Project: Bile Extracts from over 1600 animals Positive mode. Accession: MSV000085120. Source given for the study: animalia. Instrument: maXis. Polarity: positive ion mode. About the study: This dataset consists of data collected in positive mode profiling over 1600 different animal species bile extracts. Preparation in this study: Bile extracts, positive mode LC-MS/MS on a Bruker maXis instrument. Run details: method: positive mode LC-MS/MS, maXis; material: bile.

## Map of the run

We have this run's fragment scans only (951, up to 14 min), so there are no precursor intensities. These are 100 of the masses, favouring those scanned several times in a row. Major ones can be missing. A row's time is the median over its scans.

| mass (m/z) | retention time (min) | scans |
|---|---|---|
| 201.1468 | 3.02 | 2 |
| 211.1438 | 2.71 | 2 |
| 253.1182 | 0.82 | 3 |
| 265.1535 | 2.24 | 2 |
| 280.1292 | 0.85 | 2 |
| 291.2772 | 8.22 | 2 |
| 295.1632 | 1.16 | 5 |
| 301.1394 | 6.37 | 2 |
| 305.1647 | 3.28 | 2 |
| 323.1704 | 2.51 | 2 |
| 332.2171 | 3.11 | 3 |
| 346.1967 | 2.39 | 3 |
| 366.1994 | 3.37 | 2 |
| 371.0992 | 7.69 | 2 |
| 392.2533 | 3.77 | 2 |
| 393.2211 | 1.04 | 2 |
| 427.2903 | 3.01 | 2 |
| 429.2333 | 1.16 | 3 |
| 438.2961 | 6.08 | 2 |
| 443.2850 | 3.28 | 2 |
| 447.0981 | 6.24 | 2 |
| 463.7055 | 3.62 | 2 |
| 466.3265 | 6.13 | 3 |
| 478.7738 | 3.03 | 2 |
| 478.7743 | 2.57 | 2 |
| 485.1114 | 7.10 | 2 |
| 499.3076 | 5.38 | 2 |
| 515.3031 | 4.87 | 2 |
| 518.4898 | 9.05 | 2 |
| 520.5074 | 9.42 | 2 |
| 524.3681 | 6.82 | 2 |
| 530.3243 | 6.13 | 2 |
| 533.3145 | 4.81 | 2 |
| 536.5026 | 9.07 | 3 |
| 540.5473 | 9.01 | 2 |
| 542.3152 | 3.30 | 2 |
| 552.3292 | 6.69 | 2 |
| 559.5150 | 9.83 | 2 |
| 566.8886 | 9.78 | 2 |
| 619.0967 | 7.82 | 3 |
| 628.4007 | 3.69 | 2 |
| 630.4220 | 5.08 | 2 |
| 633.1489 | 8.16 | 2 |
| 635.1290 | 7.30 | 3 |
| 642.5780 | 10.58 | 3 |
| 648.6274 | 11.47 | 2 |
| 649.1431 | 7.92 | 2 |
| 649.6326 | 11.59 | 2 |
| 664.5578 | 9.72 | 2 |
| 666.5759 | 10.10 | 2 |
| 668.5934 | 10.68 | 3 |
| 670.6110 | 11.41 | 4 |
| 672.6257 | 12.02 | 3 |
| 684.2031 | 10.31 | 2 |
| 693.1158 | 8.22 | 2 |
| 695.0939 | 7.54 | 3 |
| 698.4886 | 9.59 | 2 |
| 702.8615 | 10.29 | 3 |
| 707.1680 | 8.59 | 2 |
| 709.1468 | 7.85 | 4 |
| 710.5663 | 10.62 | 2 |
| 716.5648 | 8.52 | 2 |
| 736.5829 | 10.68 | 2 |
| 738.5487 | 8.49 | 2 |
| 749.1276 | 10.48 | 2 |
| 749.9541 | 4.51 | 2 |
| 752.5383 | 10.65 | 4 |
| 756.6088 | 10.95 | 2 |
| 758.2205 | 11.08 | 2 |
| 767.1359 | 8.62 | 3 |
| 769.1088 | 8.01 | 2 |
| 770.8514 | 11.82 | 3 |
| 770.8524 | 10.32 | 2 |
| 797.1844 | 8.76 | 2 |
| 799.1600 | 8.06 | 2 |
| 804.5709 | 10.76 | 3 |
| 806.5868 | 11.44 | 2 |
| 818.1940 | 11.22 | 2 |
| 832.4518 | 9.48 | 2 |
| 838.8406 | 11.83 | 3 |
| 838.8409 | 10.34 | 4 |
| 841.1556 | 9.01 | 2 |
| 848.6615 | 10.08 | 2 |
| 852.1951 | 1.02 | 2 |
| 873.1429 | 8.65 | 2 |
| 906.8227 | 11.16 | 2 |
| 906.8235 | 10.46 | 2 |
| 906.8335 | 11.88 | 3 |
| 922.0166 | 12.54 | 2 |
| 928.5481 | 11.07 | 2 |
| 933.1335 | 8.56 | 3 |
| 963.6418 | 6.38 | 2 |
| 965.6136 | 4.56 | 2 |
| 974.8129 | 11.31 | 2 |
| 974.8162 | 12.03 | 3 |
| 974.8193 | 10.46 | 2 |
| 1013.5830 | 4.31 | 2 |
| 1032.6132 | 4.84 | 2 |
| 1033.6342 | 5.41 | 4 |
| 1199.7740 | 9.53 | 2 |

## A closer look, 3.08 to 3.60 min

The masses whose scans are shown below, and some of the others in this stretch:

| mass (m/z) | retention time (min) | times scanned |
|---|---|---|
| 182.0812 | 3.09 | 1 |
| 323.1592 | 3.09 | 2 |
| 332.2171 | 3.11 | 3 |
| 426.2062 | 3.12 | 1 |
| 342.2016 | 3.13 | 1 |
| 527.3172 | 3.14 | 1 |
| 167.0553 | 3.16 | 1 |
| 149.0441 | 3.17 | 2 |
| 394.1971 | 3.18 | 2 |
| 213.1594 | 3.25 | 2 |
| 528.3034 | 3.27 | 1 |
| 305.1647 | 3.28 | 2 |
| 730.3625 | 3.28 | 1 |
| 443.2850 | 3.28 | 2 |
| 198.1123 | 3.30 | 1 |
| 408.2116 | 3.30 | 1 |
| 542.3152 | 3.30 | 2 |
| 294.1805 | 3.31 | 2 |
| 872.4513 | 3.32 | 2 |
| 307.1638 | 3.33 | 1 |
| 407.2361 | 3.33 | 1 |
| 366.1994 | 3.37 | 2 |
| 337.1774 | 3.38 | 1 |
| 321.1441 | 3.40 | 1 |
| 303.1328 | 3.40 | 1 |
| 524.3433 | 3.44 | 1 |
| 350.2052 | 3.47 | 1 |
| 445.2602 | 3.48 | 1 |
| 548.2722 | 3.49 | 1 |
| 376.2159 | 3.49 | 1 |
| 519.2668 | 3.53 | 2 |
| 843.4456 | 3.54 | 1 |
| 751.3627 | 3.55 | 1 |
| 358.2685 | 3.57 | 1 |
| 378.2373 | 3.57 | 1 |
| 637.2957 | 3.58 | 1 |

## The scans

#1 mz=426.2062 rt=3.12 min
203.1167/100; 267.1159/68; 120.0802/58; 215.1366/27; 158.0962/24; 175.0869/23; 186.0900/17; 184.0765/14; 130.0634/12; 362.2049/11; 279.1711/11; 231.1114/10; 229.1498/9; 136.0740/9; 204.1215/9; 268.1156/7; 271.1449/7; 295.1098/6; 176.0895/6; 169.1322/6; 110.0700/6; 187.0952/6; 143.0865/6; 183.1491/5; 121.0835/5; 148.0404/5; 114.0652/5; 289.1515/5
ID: Likely formula C20H31N3O5S ([M+H]+, ion C20H32N3O5S+). Class: Polypeptides.
Peak formulas, by exact mass:
  m/z 362.2049 C19H28N3O4+ loss of CH4OS
  m/z 295.1098 C14H19N2O3S+
  m/z 289.1515 C16H21N2O3+
  m/z 267.1159 C13H19N2O2S+
  m/z 231.1114 C13H15N2O2+
  m/z 215.1366 C10H19N2O3+
  m/z 203.1167 C12H15N2O+
  m/z 186.0900 C12H12NO+
  m/z 184.0765 C12H10NO+
  m/z 183.1491 C10H19N2O+
  m/z 175.0869 C10H11N2O+
  m/z 169.1322 C9H17N2O+
  m/z 158.0962 C11H12N+
  m/z 136.0740 C8H10NO+
  m/z 130.0634 C9H8N+
  m/z 120.0802 C8H10N+
  m/z 114.0652 C4H8N3O+
  m/z 110.0700 C5H8N3+
Possible structures for C20H31N3O5S [M+H]+ (probability):
  CC(C)CC(NC(=O)C(Cc1ccccc1)NC(=O)C(N)CCS(C)=O)C(=O)O (in silico): 0.09
  CCC(C)C(NC(=O)C(Cc1ccccc1)NC(=O)C(N)CCS(C)=O)C(=O)O (in silico): 0.07
  something else: 0.84

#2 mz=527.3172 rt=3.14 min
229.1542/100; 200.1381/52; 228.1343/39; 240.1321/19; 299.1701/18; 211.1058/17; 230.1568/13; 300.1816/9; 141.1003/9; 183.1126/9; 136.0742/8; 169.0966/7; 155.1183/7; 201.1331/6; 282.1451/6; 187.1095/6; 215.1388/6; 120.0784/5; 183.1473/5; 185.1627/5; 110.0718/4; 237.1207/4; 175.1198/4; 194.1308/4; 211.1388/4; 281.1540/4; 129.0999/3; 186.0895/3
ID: Likely formula C24H42N6O7 ([M+H]+, ion C24H43N6O7+). Class: Polypeptides.
Peak formulas, by exact mass:
  m/z 299.1701 C13H23N4O4+
  m/z 282.1451 C13H20N3O4+
  m/z 229.1542 C11H21N2O3+
  m/z 228.1343 C10H18N3O3+
  m/z 215.1388 C10H19N2O3+
  m/z 211.1058 C10H15N2O3+
  m/z 201.1331 C8H17N4O2+
  m/z 200.1381 C9H18N3O2+
  m/z 183.1126 C9H15N2O2+
  m/z 169.0966 C8H13N2O2+
  m/z 155.1183 C8H15N2O+
  m/z 136.0742 C8H10NO+
  m/z 110.0718 C5H8N3+
Possible structures for C24H42N6O7 [M+H]+ (probability):
  CC(C)CC(NC(=O)C1CCCN1C(=O)C(C)NC(=O)C(CC(C)C)NC(=O)C(N)CC(N)=O)C(=O)O (in silico): 0.05
  CCC(C)C(NC(=O)C1CCCN1C(=O)C(C)NC(=O)C(CC(C)C)NC(=O)C(N)CC(N)=O)C(=O)O (in silico): 0.05
  something else: 0.90

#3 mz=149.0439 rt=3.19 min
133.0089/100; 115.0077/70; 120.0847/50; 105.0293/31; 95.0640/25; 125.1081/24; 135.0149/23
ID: Best ion formula, uncertain: C5H9O5+. Another ion of the same compound would help confirm this. Some main peaks are unassigned, so the spectrum may be mixed.

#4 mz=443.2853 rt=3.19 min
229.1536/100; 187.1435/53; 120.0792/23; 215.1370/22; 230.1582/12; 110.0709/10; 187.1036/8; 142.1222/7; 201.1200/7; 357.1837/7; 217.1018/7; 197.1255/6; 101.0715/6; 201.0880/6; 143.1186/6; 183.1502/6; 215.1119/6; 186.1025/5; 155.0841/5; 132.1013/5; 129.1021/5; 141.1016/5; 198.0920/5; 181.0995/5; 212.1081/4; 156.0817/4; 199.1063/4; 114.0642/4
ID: Likely formula C21H38N4O6 ([M+H]+, ion C21H39N4O6+).
Peak formulas, by exact mass:
  m/z 229.1536 C11H21N2O3+
  m/z 217.1018 C17H13+
  m/z 215.1370 C10H19N2O3+
  m/z 215.1119 C8H15N4O3+
  m/z 212.1081 C14H14NO+
  m/z 201.0880 C8H13N2O4+
  m/z 199.1063 C9H15N2O3+
  m/z 198.0920 C13H12NO+
  m/z 197.1255 C5H17N4O4+
  m/z 187.1435 C9H19N2O2+
  m/z 186.1025 C11H12N3+
  m/z 181.0995 C14H13+
  m/z 155.0841 C12H11+
  m/z 143.1186 C7H15N2O+
  m/z 142.1222 C8H16NO+
  m/z 141.1016 C7H13N2O+
  m/z 132.1013 C6H14NO2+
  m/z 129.1021 C6H13N2O+
  m/z 120.0792 C8H10N+
  m/z 110.0709 C5H8N3+
  m/z 101.0715 C4H9N2O+

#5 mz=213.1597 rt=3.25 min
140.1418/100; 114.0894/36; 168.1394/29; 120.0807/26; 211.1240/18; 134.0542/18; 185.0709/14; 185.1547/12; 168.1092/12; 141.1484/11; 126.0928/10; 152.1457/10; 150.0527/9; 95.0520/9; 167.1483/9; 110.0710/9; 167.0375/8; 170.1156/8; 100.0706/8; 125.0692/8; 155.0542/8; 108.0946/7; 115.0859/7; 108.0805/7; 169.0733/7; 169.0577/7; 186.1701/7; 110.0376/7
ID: Tentatively Brivaracetam, CCCC1CC(=O)N(C(CC)C(N)=O)C1 (C11H20N2O2, [M+H]+).

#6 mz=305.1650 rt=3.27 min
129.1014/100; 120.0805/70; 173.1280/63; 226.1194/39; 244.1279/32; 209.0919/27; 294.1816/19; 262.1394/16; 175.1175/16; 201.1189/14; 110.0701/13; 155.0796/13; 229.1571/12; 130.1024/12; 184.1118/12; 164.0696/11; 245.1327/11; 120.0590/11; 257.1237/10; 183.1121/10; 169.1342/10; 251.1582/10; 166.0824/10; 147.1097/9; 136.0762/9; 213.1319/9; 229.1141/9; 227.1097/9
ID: Low-mass fragments fit 169.1342 C9H17N2O+, 136.0762 C8H10NO+, 120.0805 C8H10N+.

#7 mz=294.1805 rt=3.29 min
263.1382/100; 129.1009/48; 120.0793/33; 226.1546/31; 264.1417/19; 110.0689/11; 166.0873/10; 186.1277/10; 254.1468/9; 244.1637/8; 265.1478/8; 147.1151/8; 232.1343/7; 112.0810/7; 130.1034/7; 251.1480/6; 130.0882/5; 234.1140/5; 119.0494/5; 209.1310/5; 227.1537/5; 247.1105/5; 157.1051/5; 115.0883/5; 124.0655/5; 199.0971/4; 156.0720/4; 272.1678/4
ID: Ranked ion formulas (unconfirmed): C15H24N3O3+ 0.57. Top candidate: [M+H]+ of C15H23N3O3. Under C15H24N3O3+: fragments: 263.1382 C14H19N2O3+, 254.1468 C12H20N3O3+, 244.1637 C11H22N3O3+, 232.1343 C14H18NO2+, 226.1546 C11H20N3O2+, 186.1277 C13H16N+, 147.1151 C11H15+, 129.1009 C6H13N2O+, 120.0793 C8H10N+, 119.0494 C8H7O+. Precursor loses CH5N to 263.1382.

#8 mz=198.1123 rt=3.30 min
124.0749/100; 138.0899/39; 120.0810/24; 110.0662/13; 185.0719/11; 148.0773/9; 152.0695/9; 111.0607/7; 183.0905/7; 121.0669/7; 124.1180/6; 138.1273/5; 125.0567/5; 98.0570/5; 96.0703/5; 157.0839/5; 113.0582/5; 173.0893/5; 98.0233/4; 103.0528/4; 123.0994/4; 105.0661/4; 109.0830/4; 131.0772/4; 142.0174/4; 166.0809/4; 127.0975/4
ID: Likely formula C10H15NO3 ([M+H]+, ion C10H16NO3+).
Peak formulas, by exact mass:
  m/z 157.0839 C8H13O3+ loss of C2H3N
  m/z 152.0695 C8H10NO2+ loss of C2H6O
  m/z 138.0899 C8H12NO+ loss of C2H4O2
  m/z 124.0749 C7H10NO+ loss of C3H6O2
  m/z 120.0810 C8H10N+ loss of C2H6O3
  m/z 113.0582 C6H9O2+ loss of C4H7NO
  m/z 103.0528 C8H7+
  m/z 98.0233 C4H4NO2+
Possible structures for C10H15NO3 [M+H]+ (probability):
  2-Carbomethoxytropinone, COC(=O)C1C(=O)CC2CCC1N2C: 0.16
  something else: 0.84

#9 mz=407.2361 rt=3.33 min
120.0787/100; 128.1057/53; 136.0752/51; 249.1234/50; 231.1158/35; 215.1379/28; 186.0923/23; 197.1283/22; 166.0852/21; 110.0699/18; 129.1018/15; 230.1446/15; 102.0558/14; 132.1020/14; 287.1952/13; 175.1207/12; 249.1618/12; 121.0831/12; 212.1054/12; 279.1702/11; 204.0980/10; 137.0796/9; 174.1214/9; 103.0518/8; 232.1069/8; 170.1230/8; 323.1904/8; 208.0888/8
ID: Low-mass fragments fit 102.0558 C4H8NO2+.

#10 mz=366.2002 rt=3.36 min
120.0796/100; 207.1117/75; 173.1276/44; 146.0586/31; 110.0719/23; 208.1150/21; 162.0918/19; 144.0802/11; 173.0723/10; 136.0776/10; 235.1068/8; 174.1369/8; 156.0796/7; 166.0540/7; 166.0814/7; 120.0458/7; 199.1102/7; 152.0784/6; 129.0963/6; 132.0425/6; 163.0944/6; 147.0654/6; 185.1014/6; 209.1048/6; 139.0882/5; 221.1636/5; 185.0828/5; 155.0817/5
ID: Likely formula C18H27N3O5 ([M+H]+, ion C18H28N3O5+).
Peak formulas, by exact mass:
  m/z 235.1068 C12H15N2O3+
  m/z 221.1636 C13H21N2O+
  m/z 207.1117 C11H15N2O2+
  m/z 199.1102 C14H15O+
  m/z 173.1276 C8H17N2O2+
  m/z 166.0814 C4H12N3O4+
  m/z 162.0918 C10H12NO+
  m/z 156.0796 C11H10N+
  m/z 155.0817 C7H11N2O2+
  m/z 147.0654 C6H11O4+
  m/z 146.0586 C9H8NO+
  m/z 144.0802 C10H10N+
  m/z 132.0425 C8H6NO+
  m/z 120.0796 C8H10N+
  m/z 110.0719 C5H8N3+
Possible structures for C18H27N3O5 [M+H]+ (probability):
  Leu-Ser-Phe, CC(C)CC(N)C(=O)NC(CO)C(=O)NC(Cc1ccccc1)C(=O)O: 0.15
  Ser-Phe-Ile, CCC(C)C(NC(=O)C(Cc1ccccc1)NC(=O)C(N)CO)C(=O)O: 0.11
  Phe-Ser-Ile, CCC(C)C(NC(=O)C(CO)NC(=O)C(N)Cc1ccccc1)C(=O)O: 0.11
  Ser-Phe-Leu, CC(C)CC(NC(=O)C(Cc1ccccc1)NC(=O)C(N)CO)C(=O)O: 0.10
  Ser-Leu-Phe, CC(C)CC(NC(=O)C(N)CO)C(=O)NC(Cc1ccccc1)C(=O)O: 0.10
  something else: 0.43

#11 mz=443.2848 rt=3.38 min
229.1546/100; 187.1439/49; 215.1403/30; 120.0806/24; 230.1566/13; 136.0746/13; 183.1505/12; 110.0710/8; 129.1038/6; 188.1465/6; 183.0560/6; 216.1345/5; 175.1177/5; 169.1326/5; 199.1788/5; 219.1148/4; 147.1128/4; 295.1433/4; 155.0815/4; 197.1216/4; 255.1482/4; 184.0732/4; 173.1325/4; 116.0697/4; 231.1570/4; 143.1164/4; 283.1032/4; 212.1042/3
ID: Likely formula C21H38N4O6 ([M+H]+, ion C21H39N4O6+).
Peak formulas, by exact mass:
  m/z 229.1546 C11H21N2O3+
  m/z 219.1148 C17H15+
  m/z 216.1345 C9H18N3O3+
  m/z 199.1788 C11H23N2O+
  m/z 187.1439 C9H19N2O2+
  m/z 183.0560 C11H7N2O+
  m/z 175.1177 C6H15N4O2+
  m/z 169.1326 C9H17N2O+
  m/z 155.0815 C7H11N2O2+
  m/z 147.1128 C6H15N2O2+
  m/z 136.0746 C8H10NO+
  m/z 120.0806 C8H10N+
  m/z 110.0710 C5H8N3+

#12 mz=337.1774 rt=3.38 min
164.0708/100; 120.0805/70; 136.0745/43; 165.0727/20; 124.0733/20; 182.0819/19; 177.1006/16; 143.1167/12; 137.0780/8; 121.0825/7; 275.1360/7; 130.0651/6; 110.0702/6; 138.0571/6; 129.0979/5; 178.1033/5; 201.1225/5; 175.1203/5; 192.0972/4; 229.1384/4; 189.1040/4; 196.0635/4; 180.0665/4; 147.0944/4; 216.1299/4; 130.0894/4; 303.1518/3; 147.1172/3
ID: Low-mass fragments fit 130.0651 C9H8N+, 120.0805 C8H10N+.

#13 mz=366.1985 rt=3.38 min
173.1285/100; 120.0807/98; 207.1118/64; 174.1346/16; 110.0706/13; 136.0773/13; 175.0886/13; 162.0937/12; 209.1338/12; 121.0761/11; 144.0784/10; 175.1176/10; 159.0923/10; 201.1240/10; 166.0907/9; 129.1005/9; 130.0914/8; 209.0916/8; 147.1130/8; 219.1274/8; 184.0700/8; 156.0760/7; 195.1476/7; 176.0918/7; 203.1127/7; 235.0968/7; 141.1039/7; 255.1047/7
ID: Likely formula C18H27N3O5 ([M+H]+, ion C18H28N3O5+). This scan alone may not settle the call.
Peak formulas, by exact mass:
  m/z 235.0968 C13H15O4+
  m/z 209.0916 C10H13N2O3+
  m/z 207.1118 C11H15N2O2+
  m/z 201.1240 C9H17N2O3+
  m/z 195.1476 C11H19N2O+
  m/z 184.0700 C7H10N3O3+
  m/z 176.0918 C7H14NO4+
  m/z 173.1285 C8H17N2O2+
  m/z 159.0923 C10H11N2+
  m/z 156.0760 C6H10N3O2+
  m/z 147.1130 C6H15N2O2+
  m/z 129.1005 C6H13N2O+
  m/z 121.0761 C7H9N2+
  m/z 120.0807 C8H10N+
  m/z 110.0706 C5H8N3+
Possible structures for C18H27N3O5 [M+H]+ (probability):
  Leu-Ser-Phe, CC(C)CC(N)C(=O)NC(CO)C(=O)NC(Cc1ccccc1)C(=O)O: 0.11
  Ser-Phe-Ile, CCC(C)C(NC(=O)C(Cc1ccccc1)NC(=O)C(N)CO)C(=O)O: 0.08
  Phe-Ser-Ile, CCC(C)C(NC(=O)C(CO)NC(=O)C(N)Cc1ccccc1)C(=O)O: 0.08
  Ser-Phe-Leu, CC(C)CC(NC(=O)C(Cc1ccccc1)NC(=O)C(N)CO)C(=O)O: 0.07
  Ser-Leu-Phe, CC(C)CC(NC(=O)C(N)CO)C(=O)NC(Cc1ccccc1)C(=O)O: 0.07
  something else: 0.59

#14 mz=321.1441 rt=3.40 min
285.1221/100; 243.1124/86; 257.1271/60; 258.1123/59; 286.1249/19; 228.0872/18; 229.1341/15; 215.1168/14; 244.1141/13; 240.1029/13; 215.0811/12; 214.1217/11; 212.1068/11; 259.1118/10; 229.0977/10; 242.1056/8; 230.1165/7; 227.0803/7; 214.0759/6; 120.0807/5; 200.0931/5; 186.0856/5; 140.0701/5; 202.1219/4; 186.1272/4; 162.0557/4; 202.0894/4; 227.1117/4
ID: Best ion formula, uncertain: C16H21N2O5+. Another ion of the same compound would help confirm this.
Peak formulas, by exact mass:
  m/z 285.1221 C16H17N2O3+ loss of 2 H2O
  m/z 258.1123 C15H16NO3+ loss of CH5NO2
  m/z 257.1271 C15H17N2O2+ loss of CH2O2 + H2O
  m/z 243.1124 C14H15N2O2+ loss of C2H6O3
  m/z 240.1029 C15H14NO2+
  m/z 230.1165 C14H16NO2+ loss of C2H5NO3
  m/z 229.1341 C14H17N2O+ loss of C2H4O4
  m/z 229.0977 C13H13N2O2+ loss of C3H8O3
  m/z 228.0872 C10H14NO5+ loss of C6H7N
  m/z 227.0803 C13H11N2O2+
  m/z 215.1168 C13H15N2O+
  m/z 215.0811 C12H11N2O2+
  m/z 214.1217 C14H16NO+
  m/z 212.1068 C14H14NO+
  m/z 202.1219 C13H16NO+
  m/z 186.1272 C13H16N+
  m/z 140.0701 C7H10NO2+
  m/z 120.0807 C8H10N+

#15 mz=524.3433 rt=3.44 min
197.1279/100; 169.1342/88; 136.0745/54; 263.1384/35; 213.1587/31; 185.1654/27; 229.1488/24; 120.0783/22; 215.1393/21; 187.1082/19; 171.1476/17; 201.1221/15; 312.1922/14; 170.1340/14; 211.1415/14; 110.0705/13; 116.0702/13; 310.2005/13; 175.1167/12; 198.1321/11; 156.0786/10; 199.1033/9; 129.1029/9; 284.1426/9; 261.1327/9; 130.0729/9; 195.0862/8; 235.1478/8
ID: Low-mass fragments fit 169.1342 C9H17N2O+, 129.1029 C6H13N2O+, 116.0702 C5H10NO2+.

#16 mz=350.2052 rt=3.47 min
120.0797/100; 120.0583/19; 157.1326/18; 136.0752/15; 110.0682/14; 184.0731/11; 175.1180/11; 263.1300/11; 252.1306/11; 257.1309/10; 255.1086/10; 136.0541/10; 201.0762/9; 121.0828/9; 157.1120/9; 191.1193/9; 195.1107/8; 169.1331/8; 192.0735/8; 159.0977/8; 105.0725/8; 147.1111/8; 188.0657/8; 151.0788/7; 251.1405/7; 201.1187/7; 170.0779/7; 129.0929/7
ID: Best ion formula, uncertain: C18H28N3O4+.
Peak formulas, by exact mass:
  m/z 195.1107 C10H15N2O2+
  m/z 188.0657 C6H10N3O4+
  m/z 169.1331 C9H17N2O+
  m/z 157.1326 C8H17N2O+
  m/z 147.1111 C6H15N2O2+
  m/z 136.0752 C8H10NO+
  m/z 120.0797 C8H10N+
Possible structures for C18H27N3O4 [M+H]+ (probability):
  Phe-Ala-Ile, CCC(C)C(NC(=O)C(C)NC(=O)C(N)Cc1ccccc1)C(=O)O: 0.34
  something else: 0.66

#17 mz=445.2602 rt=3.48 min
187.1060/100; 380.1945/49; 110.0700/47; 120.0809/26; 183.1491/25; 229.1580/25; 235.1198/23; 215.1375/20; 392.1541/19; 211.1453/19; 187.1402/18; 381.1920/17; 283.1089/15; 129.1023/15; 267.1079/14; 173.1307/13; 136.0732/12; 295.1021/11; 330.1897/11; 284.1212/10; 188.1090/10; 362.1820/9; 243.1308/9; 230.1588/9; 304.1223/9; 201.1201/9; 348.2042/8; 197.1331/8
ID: Low-mass fragments fit 120.0809 C8H10N+.

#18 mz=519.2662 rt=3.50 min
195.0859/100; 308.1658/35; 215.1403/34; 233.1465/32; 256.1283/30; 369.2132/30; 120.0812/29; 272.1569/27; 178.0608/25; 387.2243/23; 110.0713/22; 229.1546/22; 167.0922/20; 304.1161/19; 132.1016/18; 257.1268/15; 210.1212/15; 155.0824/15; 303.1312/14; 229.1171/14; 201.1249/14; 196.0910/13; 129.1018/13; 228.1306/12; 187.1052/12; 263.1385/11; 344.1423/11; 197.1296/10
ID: Precursor loses C5H8O4 to 387.2243. Low-mass fragments fit 120.0812 C8H10N+.

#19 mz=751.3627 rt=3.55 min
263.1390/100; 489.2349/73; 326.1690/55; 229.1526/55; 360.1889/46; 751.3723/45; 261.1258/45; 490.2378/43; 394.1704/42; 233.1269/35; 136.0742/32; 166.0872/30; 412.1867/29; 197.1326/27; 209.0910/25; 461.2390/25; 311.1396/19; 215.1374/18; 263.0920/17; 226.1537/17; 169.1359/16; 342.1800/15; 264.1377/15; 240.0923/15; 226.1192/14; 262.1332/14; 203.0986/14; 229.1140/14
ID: Likely formula C38H50N6O10 ([M+H]+, ion C38H51N6O10+).
Peak formulas, by exact mass:
  m/z 751.3723 C38H51N6O10+ precursor
  m/z 342.1800 C19H24N3O3+
  m/z 326.1690 C15H24N3O5+
  m/z 264.1377 C18H18NO+
  m/z 263.1390 C14H19N2O3+
  m/z 262.1332 C17H16N3+
  m/z 261.1258 C19H17O+
  m/z 240.0923 C5H14N5O6+
  m/z 233.1269 C13H17N2O2+
  m/z 229.1140 C5H17N4O6+
  m/z 226.1537 C11H20N3O2+
  m/z 215.1374 C10H19N2O3+
  m/z 209.0910 C10H13N2O3+
  m/z 197.1326 C15H17+
  m/z 136.0742 C8H10NO+
Possible structures for C38H50N6O10 [M+H]+ (probability):
  CC(C)C(NC(=O)C1CCCN1C(=O)C(N)Cc1ccc(O)cc1)C(=O)NC(CCC(=O)O)C(=O)N1CCCC1C(=O)NC(Cc1ccccc1)C(=O)O: 0.54
  CC(C)C(NC(=O)C(N)Cc1ccc(O)cc1)C(=O)N1CCCC1C(=O)NC(CCC(=O)O)C(=O)N1CCCC1C(=O)NC(Cc1ccccc1)C(=O)O: 0.11
  something else: 0.35

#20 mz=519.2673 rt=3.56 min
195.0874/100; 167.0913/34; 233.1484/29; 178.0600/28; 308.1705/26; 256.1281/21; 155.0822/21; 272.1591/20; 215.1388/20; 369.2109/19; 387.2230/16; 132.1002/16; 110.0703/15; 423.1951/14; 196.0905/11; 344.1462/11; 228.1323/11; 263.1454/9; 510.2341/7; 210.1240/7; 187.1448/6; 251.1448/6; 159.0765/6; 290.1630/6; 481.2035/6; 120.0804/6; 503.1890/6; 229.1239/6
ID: Precursor loses C5H8O4 to 387.2230. Low-mass fragments fit 120.0804 C8H10N+.

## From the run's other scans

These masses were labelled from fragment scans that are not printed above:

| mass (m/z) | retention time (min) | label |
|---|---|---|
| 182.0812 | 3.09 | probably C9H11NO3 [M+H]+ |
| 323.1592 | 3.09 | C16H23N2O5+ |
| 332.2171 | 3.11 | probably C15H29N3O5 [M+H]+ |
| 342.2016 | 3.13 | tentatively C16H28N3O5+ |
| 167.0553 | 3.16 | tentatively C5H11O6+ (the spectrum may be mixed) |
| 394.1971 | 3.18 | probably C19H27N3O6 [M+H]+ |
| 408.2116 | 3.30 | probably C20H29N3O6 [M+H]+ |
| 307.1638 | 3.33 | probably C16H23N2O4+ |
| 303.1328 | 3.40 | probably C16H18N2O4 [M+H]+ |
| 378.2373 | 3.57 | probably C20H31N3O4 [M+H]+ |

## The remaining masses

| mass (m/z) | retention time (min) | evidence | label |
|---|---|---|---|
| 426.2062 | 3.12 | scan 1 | probably C20H31N3O5S [M+H]+ |
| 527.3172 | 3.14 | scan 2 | probably C24H42N6O7 [M+H]+ |
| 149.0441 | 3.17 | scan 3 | tentatively C5H9O5+ (the spectrum may be mixed) |
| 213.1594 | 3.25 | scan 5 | tentatively Brivaracetam, C11H20N2O2 [M+H]+ |
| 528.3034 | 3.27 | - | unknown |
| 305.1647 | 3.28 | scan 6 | unknown |
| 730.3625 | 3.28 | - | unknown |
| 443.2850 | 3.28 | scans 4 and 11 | probably C21H38N4O6 [M+H]+ |
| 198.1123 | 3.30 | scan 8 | probably C10H15NO3 [M+H]+ |
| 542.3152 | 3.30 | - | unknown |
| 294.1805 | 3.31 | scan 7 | unknown |
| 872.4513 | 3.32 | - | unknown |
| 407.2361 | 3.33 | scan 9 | unknown |
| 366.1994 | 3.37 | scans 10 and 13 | probably C18H27N3O5 [M+H]+ |
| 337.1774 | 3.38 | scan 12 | unknown |
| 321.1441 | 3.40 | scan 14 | tentatively C16H21N2O5+ |
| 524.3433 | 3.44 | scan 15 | unknown |
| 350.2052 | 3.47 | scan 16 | tentatively C18H28N3O4+ |
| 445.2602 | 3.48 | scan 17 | unknown |
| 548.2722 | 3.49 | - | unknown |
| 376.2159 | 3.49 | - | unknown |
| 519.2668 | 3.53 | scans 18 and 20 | unknown |
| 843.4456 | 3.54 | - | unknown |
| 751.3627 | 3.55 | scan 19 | probably C38H50N6O10 [M+H]+ |
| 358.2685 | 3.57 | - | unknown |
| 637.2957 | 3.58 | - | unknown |